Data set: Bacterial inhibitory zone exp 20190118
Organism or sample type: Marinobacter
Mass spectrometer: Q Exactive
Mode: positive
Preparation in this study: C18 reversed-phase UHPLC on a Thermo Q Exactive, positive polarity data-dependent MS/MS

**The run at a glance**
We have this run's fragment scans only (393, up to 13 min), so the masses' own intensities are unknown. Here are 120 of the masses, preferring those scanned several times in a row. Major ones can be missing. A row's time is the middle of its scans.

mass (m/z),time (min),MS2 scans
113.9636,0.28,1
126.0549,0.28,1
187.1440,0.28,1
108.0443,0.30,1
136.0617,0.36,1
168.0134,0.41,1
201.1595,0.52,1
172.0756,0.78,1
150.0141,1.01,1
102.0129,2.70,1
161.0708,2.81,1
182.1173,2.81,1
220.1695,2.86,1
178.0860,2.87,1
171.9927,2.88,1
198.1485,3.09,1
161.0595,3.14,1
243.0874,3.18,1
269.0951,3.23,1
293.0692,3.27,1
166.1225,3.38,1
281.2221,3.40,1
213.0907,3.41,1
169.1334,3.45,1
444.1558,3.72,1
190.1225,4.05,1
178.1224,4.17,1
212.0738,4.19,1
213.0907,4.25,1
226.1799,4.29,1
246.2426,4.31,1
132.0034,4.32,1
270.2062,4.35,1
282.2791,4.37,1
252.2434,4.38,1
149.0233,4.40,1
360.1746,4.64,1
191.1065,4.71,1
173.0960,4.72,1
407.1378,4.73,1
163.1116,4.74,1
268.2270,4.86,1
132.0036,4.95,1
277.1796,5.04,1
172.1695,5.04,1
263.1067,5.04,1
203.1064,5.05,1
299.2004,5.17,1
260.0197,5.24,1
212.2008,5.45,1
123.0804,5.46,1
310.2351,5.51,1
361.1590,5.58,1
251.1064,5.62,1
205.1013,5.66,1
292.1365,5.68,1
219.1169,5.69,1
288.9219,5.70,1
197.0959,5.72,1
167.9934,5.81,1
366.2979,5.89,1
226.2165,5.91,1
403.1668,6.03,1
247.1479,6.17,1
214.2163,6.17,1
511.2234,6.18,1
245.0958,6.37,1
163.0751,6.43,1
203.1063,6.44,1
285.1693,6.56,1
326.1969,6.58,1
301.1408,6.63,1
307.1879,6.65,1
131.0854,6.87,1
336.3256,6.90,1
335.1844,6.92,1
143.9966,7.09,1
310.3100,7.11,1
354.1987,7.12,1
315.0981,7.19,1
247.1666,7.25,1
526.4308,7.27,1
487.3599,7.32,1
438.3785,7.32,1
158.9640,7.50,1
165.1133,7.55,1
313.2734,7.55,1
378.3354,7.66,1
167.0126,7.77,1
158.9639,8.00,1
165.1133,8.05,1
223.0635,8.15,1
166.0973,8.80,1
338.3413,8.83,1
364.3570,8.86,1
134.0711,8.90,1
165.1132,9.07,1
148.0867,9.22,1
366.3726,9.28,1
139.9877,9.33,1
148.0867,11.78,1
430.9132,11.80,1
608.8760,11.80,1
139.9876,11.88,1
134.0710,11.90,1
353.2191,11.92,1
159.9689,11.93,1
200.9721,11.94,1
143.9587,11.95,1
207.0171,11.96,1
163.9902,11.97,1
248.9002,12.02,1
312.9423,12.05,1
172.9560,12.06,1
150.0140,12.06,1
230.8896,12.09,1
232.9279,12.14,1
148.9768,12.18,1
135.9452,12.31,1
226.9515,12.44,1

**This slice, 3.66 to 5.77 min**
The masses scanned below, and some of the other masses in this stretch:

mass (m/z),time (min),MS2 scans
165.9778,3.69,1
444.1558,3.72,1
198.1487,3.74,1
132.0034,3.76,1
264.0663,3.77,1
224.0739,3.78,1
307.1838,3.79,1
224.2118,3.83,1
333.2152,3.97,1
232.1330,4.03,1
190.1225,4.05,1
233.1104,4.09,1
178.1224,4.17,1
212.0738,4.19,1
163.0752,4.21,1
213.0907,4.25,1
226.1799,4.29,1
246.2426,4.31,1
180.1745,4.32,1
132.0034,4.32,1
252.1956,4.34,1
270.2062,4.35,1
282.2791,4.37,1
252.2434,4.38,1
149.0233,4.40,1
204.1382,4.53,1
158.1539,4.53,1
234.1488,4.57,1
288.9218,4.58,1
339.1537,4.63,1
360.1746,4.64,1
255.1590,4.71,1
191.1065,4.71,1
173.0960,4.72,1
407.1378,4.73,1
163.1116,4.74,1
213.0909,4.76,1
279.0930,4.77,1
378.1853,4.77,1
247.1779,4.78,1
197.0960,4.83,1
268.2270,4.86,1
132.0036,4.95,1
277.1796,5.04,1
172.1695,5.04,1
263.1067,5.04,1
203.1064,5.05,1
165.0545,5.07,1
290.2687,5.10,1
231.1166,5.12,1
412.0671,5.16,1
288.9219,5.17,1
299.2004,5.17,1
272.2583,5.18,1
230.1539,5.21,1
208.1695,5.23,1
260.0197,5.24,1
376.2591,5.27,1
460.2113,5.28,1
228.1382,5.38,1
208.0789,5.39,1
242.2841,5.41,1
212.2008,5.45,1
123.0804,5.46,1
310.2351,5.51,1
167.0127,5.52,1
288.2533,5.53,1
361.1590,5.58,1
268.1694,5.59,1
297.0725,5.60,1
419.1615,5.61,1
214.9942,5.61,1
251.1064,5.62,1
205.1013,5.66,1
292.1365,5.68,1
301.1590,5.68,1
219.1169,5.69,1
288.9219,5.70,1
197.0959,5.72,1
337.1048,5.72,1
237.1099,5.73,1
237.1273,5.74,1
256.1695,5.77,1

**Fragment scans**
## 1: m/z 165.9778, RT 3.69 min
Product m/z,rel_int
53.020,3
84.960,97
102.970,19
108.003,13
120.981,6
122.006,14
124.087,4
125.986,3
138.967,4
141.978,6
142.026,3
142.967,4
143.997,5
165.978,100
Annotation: Reads as inorganic or metal-containing ion. Confidence 0.80.

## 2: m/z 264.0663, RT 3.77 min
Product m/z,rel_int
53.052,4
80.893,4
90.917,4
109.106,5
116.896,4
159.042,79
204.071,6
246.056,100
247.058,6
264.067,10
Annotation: Losses from the precursor: H2O to 246.056. Tentative formulas, best first: C11H15NNaO3S+ 0.11.

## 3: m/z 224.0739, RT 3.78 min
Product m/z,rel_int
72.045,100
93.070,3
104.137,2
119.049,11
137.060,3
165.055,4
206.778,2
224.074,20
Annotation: Best ion formula, uncertain: C11H14NO2S+. Confidence 0.68.
Fragment ions:
- 224.074 = C11H14NO2S+ (precursor)
- 119.049 = C8H7O+
- 72.045 = C3H6NO+

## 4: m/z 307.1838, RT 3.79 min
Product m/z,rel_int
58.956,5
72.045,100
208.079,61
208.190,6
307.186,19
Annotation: Likely formula C17H26N2OS ([M+H]+, ion C17H27N2OS+). Confidence 0.72.
Ranked candidates for C17H26N2OS [M+H]+:
- CN(CCNC(=O)C(S)Cc1ccccc1)C1CCCC1, p=16%
- CCC1CCc2c(sc(N)c2C(=O)NC2CCCCC2)C1, p=5%
- other, p=79%
Fragment ions:
- 307.186 = C17H27N2OS+ (precursor)
- 208.079 = C11H14NOS+
- 72.045 = C3H6NO+

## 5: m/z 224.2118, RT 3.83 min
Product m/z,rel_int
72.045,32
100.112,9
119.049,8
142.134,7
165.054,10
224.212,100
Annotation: Low-mass fragments fit 142.134 C7H16N3+, 100.112 C6H14N+.

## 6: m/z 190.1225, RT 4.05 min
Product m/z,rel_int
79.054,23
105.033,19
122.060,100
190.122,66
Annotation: Tentatively N-cyclopentylbenzamide, O=C(NC1CCCC1)c1ccccc1 (C12H15NO, [M+H]+). Confidence 0.66. Class: Benzene and substituted derivatives.
Ranked candidates for C12H15NO [M+H]+:
- N-cyclopentylbenzamide, O=C(NC1CCCC1)c1ccccc1, p=66%
- other, p=34%
Fragment ions:
- 190.122 = C12H16NO+ (precursor)
- 122.060 = C7H8NO+
- 105.033 = C7H5O+
- 79.054 = C6H7+

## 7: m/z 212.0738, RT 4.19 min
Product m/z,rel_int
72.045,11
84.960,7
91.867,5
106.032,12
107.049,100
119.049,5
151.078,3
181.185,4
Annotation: Likely formula C10H13NO2S ([M+H]+, ion C10H14NO2S+). Confidence 0.82.
Fragment ions:
- 119.049 = C8H7O+
- 107.049 = C7H7O+
- 106.032 = C3H8NOS+
- 72.045 = C3H6NO+

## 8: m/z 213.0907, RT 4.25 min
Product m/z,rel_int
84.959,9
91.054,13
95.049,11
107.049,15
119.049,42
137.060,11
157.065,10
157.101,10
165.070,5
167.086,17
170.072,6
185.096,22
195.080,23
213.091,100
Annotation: The ion is C14H13O2+. Confidence 1.00.
Fragment ions:
- 213.091 = C14H13O2+ (precursor)
- 195.080 = C14H11O+
- 185.096 = C13H13O+
- 170.072 = C12H10O+•
- 167.086 = C13H11+
- 165.070 = C13H9+
- 157.101 = C12H13+
- 157.065 = C11H9O+
- 137.060 = C8H9O2+
- 119.049 = C8H7O+
- 107.049 = C7H7O+
- 95.049 = C6H7O+
- 91.054 = C7H7+

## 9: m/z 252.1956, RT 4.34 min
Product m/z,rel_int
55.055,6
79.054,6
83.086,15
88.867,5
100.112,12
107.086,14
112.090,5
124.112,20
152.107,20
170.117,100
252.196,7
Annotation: The ion is C15H26NO2+. Confidence 1.00.
Fragment ions:
- 252.196 = C15H26NO2+ (precursor)
- 170.117 = C9H16NO2+
- 152.107 = C9H14NO+
- 124.112 = C8H14N+
- 107.086 = C8H11+
- 100.112 = C6H14N+
- 83.086 = C6H11+
- 79.054 = C6H7+
- 55.055 = C4H7+

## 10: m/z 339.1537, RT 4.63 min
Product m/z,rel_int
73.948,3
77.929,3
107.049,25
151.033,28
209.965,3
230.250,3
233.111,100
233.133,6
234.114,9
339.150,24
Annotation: Likely formula C20H22N2OS ([M+H]+, ion C20H23N2OS+). Confidence 0.98.
Fragment ions:
- 339.150 = C20H23N2OS+ (precursor)
- 233.133 = C18H17+
- 233.111 = C13H17N2S+
- 151.033 = C7H7N2S+
- 107.049 = C7H7O+

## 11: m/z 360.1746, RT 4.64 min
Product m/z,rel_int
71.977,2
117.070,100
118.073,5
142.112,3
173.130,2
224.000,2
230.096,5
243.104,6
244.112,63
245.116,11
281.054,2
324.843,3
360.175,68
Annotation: Likely formula C27H21N ([M+H]+, ion C27H22N+). Confidence 0.73.
Fragment ions:
- 360.175 = C27H22N+ (precursor)
- 244.112 = C18H14N+
- 230.096 = C17H12N+
- 117.070 = C9H9+

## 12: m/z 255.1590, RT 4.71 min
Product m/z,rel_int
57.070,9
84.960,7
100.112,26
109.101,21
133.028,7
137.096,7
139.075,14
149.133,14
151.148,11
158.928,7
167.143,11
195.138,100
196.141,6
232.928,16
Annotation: Likely formula C14H22O4 ([M+H]+, ion C14H23O4+). Confidence 0.88.
Fragment ions:
- 195.138 = C12H19O2+
- 167.143 = C11H19O+
- 151.148 = C11H19+
- 149.133 = C11H17+
- 139.075 = C8H11O2+
- 137.096 = C9H13O+
- 133.028 = C8H5O2+
- 109.101 = C8H13+
- 57.070 = C4H9+

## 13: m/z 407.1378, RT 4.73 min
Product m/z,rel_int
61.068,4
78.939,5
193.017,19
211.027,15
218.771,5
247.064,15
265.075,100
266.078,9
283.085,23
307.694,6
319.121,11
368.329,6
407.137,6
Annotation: Tentative formulas, best first: C18H23N4O5S+ 0.44.

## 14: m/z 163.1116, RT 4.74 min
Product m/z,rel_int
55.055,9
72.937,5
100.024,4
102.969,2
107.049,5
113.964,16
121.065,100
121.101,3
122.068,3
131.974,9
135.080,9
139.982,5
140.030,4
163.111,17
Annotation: Likely formula C11H14O ([M+H]+, ion C11H15O+). Confidence 0.74.
Fragment ions:
- 163.111 = C11H15O+ (precursor)
- 135.080 = C9H11O+
- 121.065 = C8H9O+
- 107.049 = C7H7O+
- 55.055 = C4H7+

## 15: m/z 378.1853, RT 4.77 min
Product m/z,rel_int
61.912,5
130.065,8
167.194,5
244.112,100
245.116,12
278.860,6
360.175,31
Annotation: Likely formula C27H23NO ([M+H]+, ion C27H24NO+). Confidence 0.72.
Fragment ions:
- 360.175 = C27H22N+
- 244.112 = C18H14N+
- 130.065 = C9H8N+

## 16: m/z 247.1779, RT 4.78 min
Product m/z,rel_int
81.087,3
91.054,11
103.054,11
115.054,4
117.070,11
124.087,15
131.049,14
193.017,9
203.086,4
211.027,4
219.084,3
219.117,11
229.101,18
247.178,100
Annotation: The ion is C13H24N2NaO+. This ion alone may not settle the call.

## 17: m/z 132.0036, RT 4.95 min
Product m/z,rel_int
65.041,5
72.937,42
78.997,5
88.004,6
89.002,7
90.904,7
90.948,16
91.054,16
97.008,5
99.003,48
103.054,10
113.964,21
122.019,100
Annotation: Not annotated.

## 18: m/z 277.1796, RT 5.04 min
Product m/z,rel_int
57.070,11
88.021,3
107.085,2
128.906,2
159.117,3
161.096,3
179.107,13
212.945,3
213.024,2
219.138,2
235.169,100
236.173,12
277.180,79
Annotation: Tentatively (2,6-ditert-butyl-4-formylphenyl) acetate, CC(=O)Oc1c(C(C)(C)C)cc(C=O)cc1C(C)(C)C or a related isomer (C17H24O3, [M+H]+). Confidence 0.50.
Ranked candidates for C17H24O3 [M+H]+:
- (2,6-ditert-butyl-4-formylphenyl) acetate, CC(=O)Oc1c(C(C)(C)C)cc(C=O)cc1C(C)(C)C, p=38%
- (2,4-ditert-butyl-6-formylphenyl) acetate, CC(=O)Oc1c(C=O)cc(C(C)(C)C)cc1C(C)(C)C, p=5%
- (3,6-ditert-butyl-2-formylphenyl) acetate, CC(=O)Oc1c(C(C)(C)C)ccc(C(C)(C)C)c1C=O, p=3%
- CC(=O)OC=C1C=C(C(C)(C)C)C(=O)C(C(C)(C)C)=C1, p=3%
- other, p=51%
Fragment ions:
- 277.180 = C17H25O3+ (precursor)
- 235.169 = C15H23O2+
- 179.107 = C11H15O2+
- 57.070 = C4H9+

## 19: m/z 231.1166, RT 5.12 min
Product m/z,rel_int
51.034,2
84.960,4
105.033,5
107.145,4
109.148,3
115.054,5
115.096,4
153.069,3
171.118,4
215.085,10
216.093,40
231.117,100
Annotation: Best ion formula, uncertain: C18H15+. Confidence 0.68.
Fragment ions:
- 231.117 = C18H15+ (precursor)
- 216.093 = C17H12+•
- 215.085 = C17H11+
- 115.054 = C9H7+

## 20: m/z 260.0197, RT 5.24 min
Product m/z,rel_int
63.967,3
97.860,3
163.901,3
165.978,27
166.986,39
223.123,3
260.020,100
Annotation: Likely formula C13H9NOS2 ([M+H]+, ion C13H10NOS2+). Confidence 0.81.
Ranked candidates for C13H9NOS2 [M+H]+:
- 2-(1,3-benzothiazol-2-ylsulfanyl)phenol, Oc1ccccc1Sc1nc2ccccc2s1, p=12%
- 2-(2,1-benzothiazol-3-ylsulfanyl)phenol, Oc1ccccc1Sc1snc2ccccc12, p=5%
- other, p=83%
Fragment ions:
- 260.020 = C13H10NOS2+ (precursor)
- 166.986 = C7H5NS2+•
- 165.978 = C7H4NS2+

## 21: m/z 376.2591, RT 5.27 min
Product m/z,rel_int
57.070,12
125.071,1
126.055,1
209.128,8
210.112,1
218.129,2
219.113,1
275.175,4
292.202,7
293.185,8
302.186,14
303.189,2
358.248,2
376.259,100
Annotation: Likely CC(C)(C)C(=O)Nc1cc(NC(=O)C(C)(C)C)cc(NC(=O)C(C)(C)C)c1 (C21H33N3O3, [M+H]+). Confidence 0.75. Class: Benzene and substituted derivatives.
Ranked candidates for C21H33N3O3 [M+H]+:
- CC(C)(C)C(=O)Nc1cc(NC(=O)C(C)(C)C)cc(NC(=O)C(C)(C)C)c1, p=75%
- other, p=25%
Fragment ions:
- 376.259 = C21H34N3O3+ (precursor)
- 358.248 = C21H32N3O2+
- 302.186 = C17H24N3O2+
- 293.185 = C16H25N2O3+
- 292.202 = C16H26N3O2+ (*Nc1cc(NC(=O)C(C)(C)C)cc(NC(=O)C(C)(C)C)c1)
- 275.175 = C16H23N2O2+ (*c1cc(NC(=O)C(C)(C)C)cc(NC(=O)C(C)(C)C)c1)
- 219.113 = C12H15N2O2+
- 218.129 = C12H16N3O+
- 210.112 = C11H16NO3+
- 209.128 = C11H17N2O2+
- 126.055 = C6H8NO2+
- 125.071 = C6H9N2O+
- 57.070 = C4H9+ (*C(C)(C)C)

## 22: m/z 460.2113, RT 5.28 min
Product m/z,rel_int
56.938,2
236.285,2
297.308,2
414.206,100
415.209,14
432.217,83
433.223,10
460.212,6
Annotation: Losses from the precursor: CO to 432.217, CH2O2 to 414.206.

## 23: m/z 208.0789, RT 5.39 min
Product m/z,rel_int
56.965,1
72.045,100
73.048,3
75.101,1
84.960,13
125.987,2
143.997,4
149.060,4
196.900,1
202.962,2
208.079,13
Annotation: Best ion formula, uncertain: C11H14NOS+. Confidence 0.68.
Fragment ions:
- 208.079 = C11H14NOS+ (precursor)
- 72.045 = C3H6NO+

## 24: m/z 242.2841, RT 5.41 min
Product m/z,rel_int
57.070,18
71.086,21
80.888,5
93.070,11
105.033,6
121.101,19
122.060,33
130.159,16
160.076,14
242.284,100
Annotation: The ion is C16H36N+.

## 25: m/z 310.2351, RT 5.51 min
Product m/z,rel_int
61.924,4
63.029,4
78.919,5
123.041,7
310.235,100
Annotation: Best ion formula, uncertain: C16H33NNaO3+.

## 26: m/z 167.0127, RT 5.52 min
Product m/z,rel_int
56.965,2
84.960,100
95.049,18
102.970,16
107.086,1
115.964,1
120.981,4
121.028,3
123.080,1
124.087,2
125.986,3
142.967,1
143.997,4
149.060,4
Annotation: Reads as inorganic or metal-containing ion. Confidence 0.80.

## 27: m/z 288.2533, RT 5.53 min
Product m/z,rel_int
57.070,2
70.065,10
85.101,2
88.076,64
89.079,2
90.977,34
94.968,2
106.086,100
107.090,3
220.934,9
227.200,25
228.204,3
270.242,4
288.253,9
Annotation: [M+H]+ of Lauryl diethanolamide (C16H33NO3); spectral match. CCCCCCCCCCCC(=O)N(CCO)CCO Chain, branch and double-bond positions are not determined. Compound class: Lipids and lipid-like molecules / Fatty Acyls.
Fragment ions:
- 288.253 = C16H34NO3+ (precursor)
- 270.242 = C16H32NO2+
- 227.200 = C14H27O2+
- 106.086 = C4H12NO2+
- 88.076 = C4H10NO+
- 85.101 = C6H13+
- 70.065 = C4H8N+
- 57.070 = C4H9+

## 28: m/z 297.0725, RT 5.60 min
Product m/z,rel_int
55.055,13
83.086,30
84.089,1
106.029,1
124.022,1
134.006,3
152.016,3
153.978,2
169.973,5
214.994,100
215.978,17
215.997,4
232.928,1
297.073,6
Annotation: Tentatively N-cyclohexyl-1,3-benzothiazole-2-sulfonamide, O=S(=O)(NC1CCCCC1)c1nc2ccccc2s1 (C13H16N2O2S2, [M+H]+). Confidence 0.58. Class: Benzothiazoles.
Ranked candidates for C13H16N2O2S2 [M+H]+:
- N-cyclohexyl-1,3-benzothiazole-2-sulfonamide, O=S(=O)(NC1CCCCC1)c1nc2ccccc2s1, p=58%
- other, p=42%
Fragment ions:
- 297.073 = C13H17N2O2S2+ (precursor)
- 214.994 = C7H7N2O2S2+
- 169.973 = C6H4NOS2+
- 83.086 = C6H11+
- 55.055 = C4H7+

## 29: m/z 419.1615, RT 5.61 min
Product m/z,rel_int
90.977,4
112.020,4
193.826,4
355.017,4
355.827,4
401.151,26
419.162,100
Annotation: Losses from the precursor: H2O to 401.151. Tentative formulas, best first: C22H28FN2OS2+ 0.88. If right, neutral C22H27FN2OS2, [M+H]+. If C22H28FN2OS2+: peaks explained: 401.151 C22H26FN2S2+, 112.020 C5H3FNO+.

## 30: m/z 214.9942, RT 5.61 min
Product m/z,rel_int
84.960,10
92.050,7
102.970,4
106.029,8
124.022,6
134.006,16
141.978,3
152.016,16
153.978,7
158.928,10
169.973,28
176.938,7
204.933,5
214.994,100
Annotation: The ion is C7H7N2O2S2+. Confidence 1.00. Class: Benzothiazoles.
Fragment ions:
- 214.994 = C7H7N2O2S2+ (precursor)
- 169.973 = C6H4NOS2+
- 153.978 = C6H4NS2+
- 152.016 = C7H6NOS+
- 141.978 = C5H4NS2+
- 134.006 = C7H4NS+
- 124.022 = C6H6NS+
- 106.029 = C6H4NO+
- 92.050 = C6H6N+

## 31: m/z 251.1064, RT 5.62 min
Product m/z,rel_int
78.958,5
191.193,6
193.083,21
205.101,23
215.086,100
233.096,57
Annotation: Likely formula C17H14O2 ([M+H]+, ion C17H15O2+). Confidence 0.76.
Ranked candidates for C17H14O2 [M+H]+:
- spiro[1,2-dihydroindene-3,3'-4H-isochromene]-1'-one, O=C1OC2(CCc3ccccc32)Cc2ccccc21, p=12%
- 3-[(E)-2-phenylethenyl]-3,4-dihydroisochromen-1-one, O=C1OC(C=Cc2ccccc2)Cc2ccccc21, p=3%
- O=C1OC2(Cc3ccccc3C2)Cc2ccccc21 (in silico), p=3%
- other, p=82%
Fragment ions:
- 233.096 = C17H13O+
- 215.086 = C17H11+
- 205.101 = C16H13+

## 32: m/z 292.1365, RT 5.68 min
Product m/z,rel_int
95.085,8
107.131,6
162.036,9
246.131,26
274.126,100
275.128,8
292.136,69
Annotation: Likely formula C16H21NO2S ([M+H]+, ion C16H22NO2S+). Confidence 0.81.
Fragment ions:
- 292.136 = C16H22NO2S+ (precursor)
- 274.126 = C16H20NOS+
- 246.131 = C15H20NS+
- 162.036 = C9H8NS+
- 95.085 = C7H11+

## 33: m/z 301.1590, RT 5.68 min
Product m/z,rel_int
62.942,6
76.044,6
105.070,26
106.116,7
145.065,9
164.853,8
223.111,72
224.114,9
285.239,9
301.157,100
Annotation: Likely formula C22H20O ([M+H]+, ion C22H21O+). Confidence 0.89.
Fragment ions:
- 301.157 = C22H21O+ (precursor)
- 223.111 = C16H15O+
- 145.065 = C10H9O+
- 105.070 = C8H9+

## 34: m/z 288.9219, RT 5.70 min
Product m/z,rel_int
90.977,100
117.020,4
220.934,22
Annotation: Reads as inorganic or metal-containing ion. This scan alone may not settle the call. Confidence 0.78.

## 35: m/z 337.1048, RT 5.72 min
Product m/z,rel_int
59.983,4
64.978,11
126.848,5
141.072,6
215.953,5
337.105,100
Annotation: Best ion formula, uncertain: C18H18NaO5+. This scan alone may not settle the call.

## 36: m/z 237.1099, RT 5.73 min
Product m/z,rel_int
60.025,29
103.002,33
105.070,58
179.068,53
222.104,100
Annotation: Best ion formula, uncertain: C11H18NaO4+. Confidence 0.61.
Ranked candidates for C11H18O4 [M+Na]+:
- CCOC(=O)C1CC(CC(C)C)OC1=O (in silico), p=7%
- (2,2-dimethyl-1,3-dioxolan-4-yl)methyl 3-methylbut-2-enoate, CC(C)=CC(=O)OCC1COC(C)(C)O1, p=3%
- other, p=90%
Fragment ions:
- 179.068 = C8H12NaO3+
- 105.070 = C8H9+
- 103.002 = C3H3O4+

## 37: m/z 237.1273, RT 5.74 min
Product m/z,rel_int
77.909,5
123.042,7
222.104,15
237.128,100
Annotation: Best ion formula, uncertain: C17H17O+. Confidence 0.57.
Ranked candidates for C17H16O [M+H]+:
- 7-methoxy-1,4-dimethylphenanthrene, COc1ccc2c(ccc3c(C)ccc(C)c32)c1, p=15%
- other, p=85%
Fragment ions:
- 237.128 = C17H17O+ (precursor)
- 222.104 = C16H14O+•

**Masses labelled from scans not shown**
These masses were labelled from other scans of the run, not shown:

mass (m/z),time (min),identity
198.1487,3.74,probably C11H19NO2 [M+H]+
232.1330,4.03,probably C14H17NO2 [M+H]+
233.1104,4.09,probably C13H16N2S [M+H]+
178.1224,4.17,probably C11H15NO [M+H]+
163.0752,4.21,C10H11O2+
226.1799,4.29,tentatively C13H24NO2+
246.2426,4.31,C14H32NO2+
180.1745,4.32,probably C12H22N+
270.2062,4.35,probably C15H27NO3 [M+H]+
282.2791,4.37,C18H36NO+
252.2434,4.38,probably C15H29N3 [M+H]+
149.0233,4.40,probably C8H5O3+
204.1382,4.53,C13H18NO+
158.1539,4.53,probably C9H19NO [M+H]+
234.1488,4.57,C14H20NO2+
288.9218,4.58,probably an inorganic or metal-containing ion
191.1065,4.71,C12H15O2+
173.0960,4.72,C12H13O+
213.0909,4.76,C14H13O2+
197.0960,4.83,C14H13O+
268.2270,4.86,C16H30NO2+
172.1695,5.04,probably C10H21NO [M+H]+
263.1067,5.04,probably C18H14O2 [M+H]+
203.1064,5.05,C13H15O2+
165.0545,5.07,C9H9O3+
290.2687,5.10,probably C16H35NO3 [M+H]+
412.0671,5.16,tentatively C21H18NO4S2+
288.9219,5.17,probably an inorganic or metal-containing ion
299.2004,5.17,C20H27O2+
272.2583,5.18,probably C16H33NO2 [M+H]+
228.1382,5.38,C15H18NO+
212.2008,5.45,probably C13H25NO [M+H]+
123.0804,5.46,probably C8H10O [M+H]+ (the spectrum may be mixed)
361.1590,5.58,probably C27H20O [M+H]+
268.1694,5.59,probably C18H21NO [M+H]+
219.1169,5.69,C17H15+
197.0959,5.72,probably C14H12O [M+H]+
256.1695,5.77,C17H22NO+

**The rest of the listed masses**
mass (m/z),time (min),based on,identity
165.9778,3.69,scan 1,probably an inorganic or metal-containing ion
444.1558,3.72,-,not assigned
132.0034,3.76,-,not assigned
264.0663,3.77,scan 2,not assigned
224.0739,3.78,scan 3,tentatively C11H14NO2S+
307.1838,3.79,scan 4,probably C17H26N2OS [M+H]+
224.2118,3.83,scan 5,not assigned
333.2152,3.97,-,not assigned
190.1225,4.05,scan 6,"tentatively N-cyclopentylbenzamide, C12H15NO [M+H]+"
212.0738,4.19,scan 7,probably C10H13NO2S [M+H]+
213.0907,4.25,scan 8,C14H13O2+
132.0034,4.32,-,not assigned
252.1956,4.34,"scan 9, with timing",probably [M+H-H2O]+ of the molecule that gives 270.2062 (C15H27NO3)
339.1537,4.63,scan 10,probably C20H22N2OS [M+H]+
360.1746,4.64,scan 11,probably C27H21N [M+H]+
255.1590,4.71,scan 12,probably C14H22O4 [M+H]+
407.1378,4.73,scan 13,not assigned
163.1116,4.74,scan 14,probably C11H14O [M+H]+
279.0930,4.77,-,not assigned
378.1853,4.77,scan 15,probably C27H23NO [M+H]+
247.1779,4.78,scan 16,probably C13H24N2NaO+
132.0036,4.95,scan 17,not assigned
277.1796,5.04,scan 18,"tentatively (2,6-ditert-butyl-4-formylphenyl) acetate or an isomer, C17H24O3 [M+H]+, usually a lab contaminant"
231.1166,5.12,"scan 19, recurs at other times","tentatively C18H15+ (perhaps background, or a peak's tail)"
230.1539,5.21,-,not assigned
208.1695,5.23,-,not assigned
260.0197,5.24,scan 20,probably C13H9NOS2 [M+H]+
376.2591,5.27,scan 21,"likely CC(C)(C)C(=O)Nc1cc(NC(=O)C(C)(C)C)cc(NC(=O)C(C)(C)C)c1, C21H33N3O3 [M+H]+, usually a lab contaminant"
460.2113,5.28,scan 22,not assigned
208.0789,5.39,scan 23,tentatively C11H14NOS+
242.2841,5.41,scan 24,probably C16H36N+
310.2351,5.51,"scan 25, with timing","probably [M+Na]+ of the molecule that gives 288.2533 (putatively Lauryl diethanolamide or an isomer), usually a lab contaminant"
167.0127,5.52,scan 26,probably an inorganic or metal-containing ion
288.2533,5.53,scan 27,"putatively Lauryl diethanolamide or an isomer, C16H33NO3 [M+H]+, usually a lab contaminant"
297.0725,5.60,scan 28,"tentatively N-cyclohexyl-1,3-benzothiazole-2-sulfonamide, C13H16N2O2S2 [M+H]+, usually a lab contaminant"
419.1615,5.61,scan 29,not assigned
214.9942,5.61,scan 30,C7H7N2O2S2+
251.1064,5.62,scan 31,probably C17H14O2 [M+H]+
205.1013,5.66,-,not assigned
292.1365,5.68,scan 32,probably C16H21NO2S [M+H]+
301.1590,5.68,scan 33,probably C22H20O [M+H]+
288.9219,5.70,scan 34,probably an inorganic or metal-containing ion
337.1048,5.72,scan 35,tentatively C18H18NaO5+
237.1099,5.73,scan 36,tentatively C11H18NaO4+
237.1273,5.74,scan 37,tentatively C17H17O+

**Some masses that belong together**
- At 4.35 min, 2 masses probably come from one molecule, C15H27NO3: 270.2062 [M+H]+ and 252.1956 [M+H-H2O]+.
- At 5.53 min, 2 masses probably come from one molecule, putatively Lauryl diethanolamide or an isomer (C16H33NO3), usually a lab contaminant: 288.2533 [M+H]+ and 310.2351 [M+Na]+.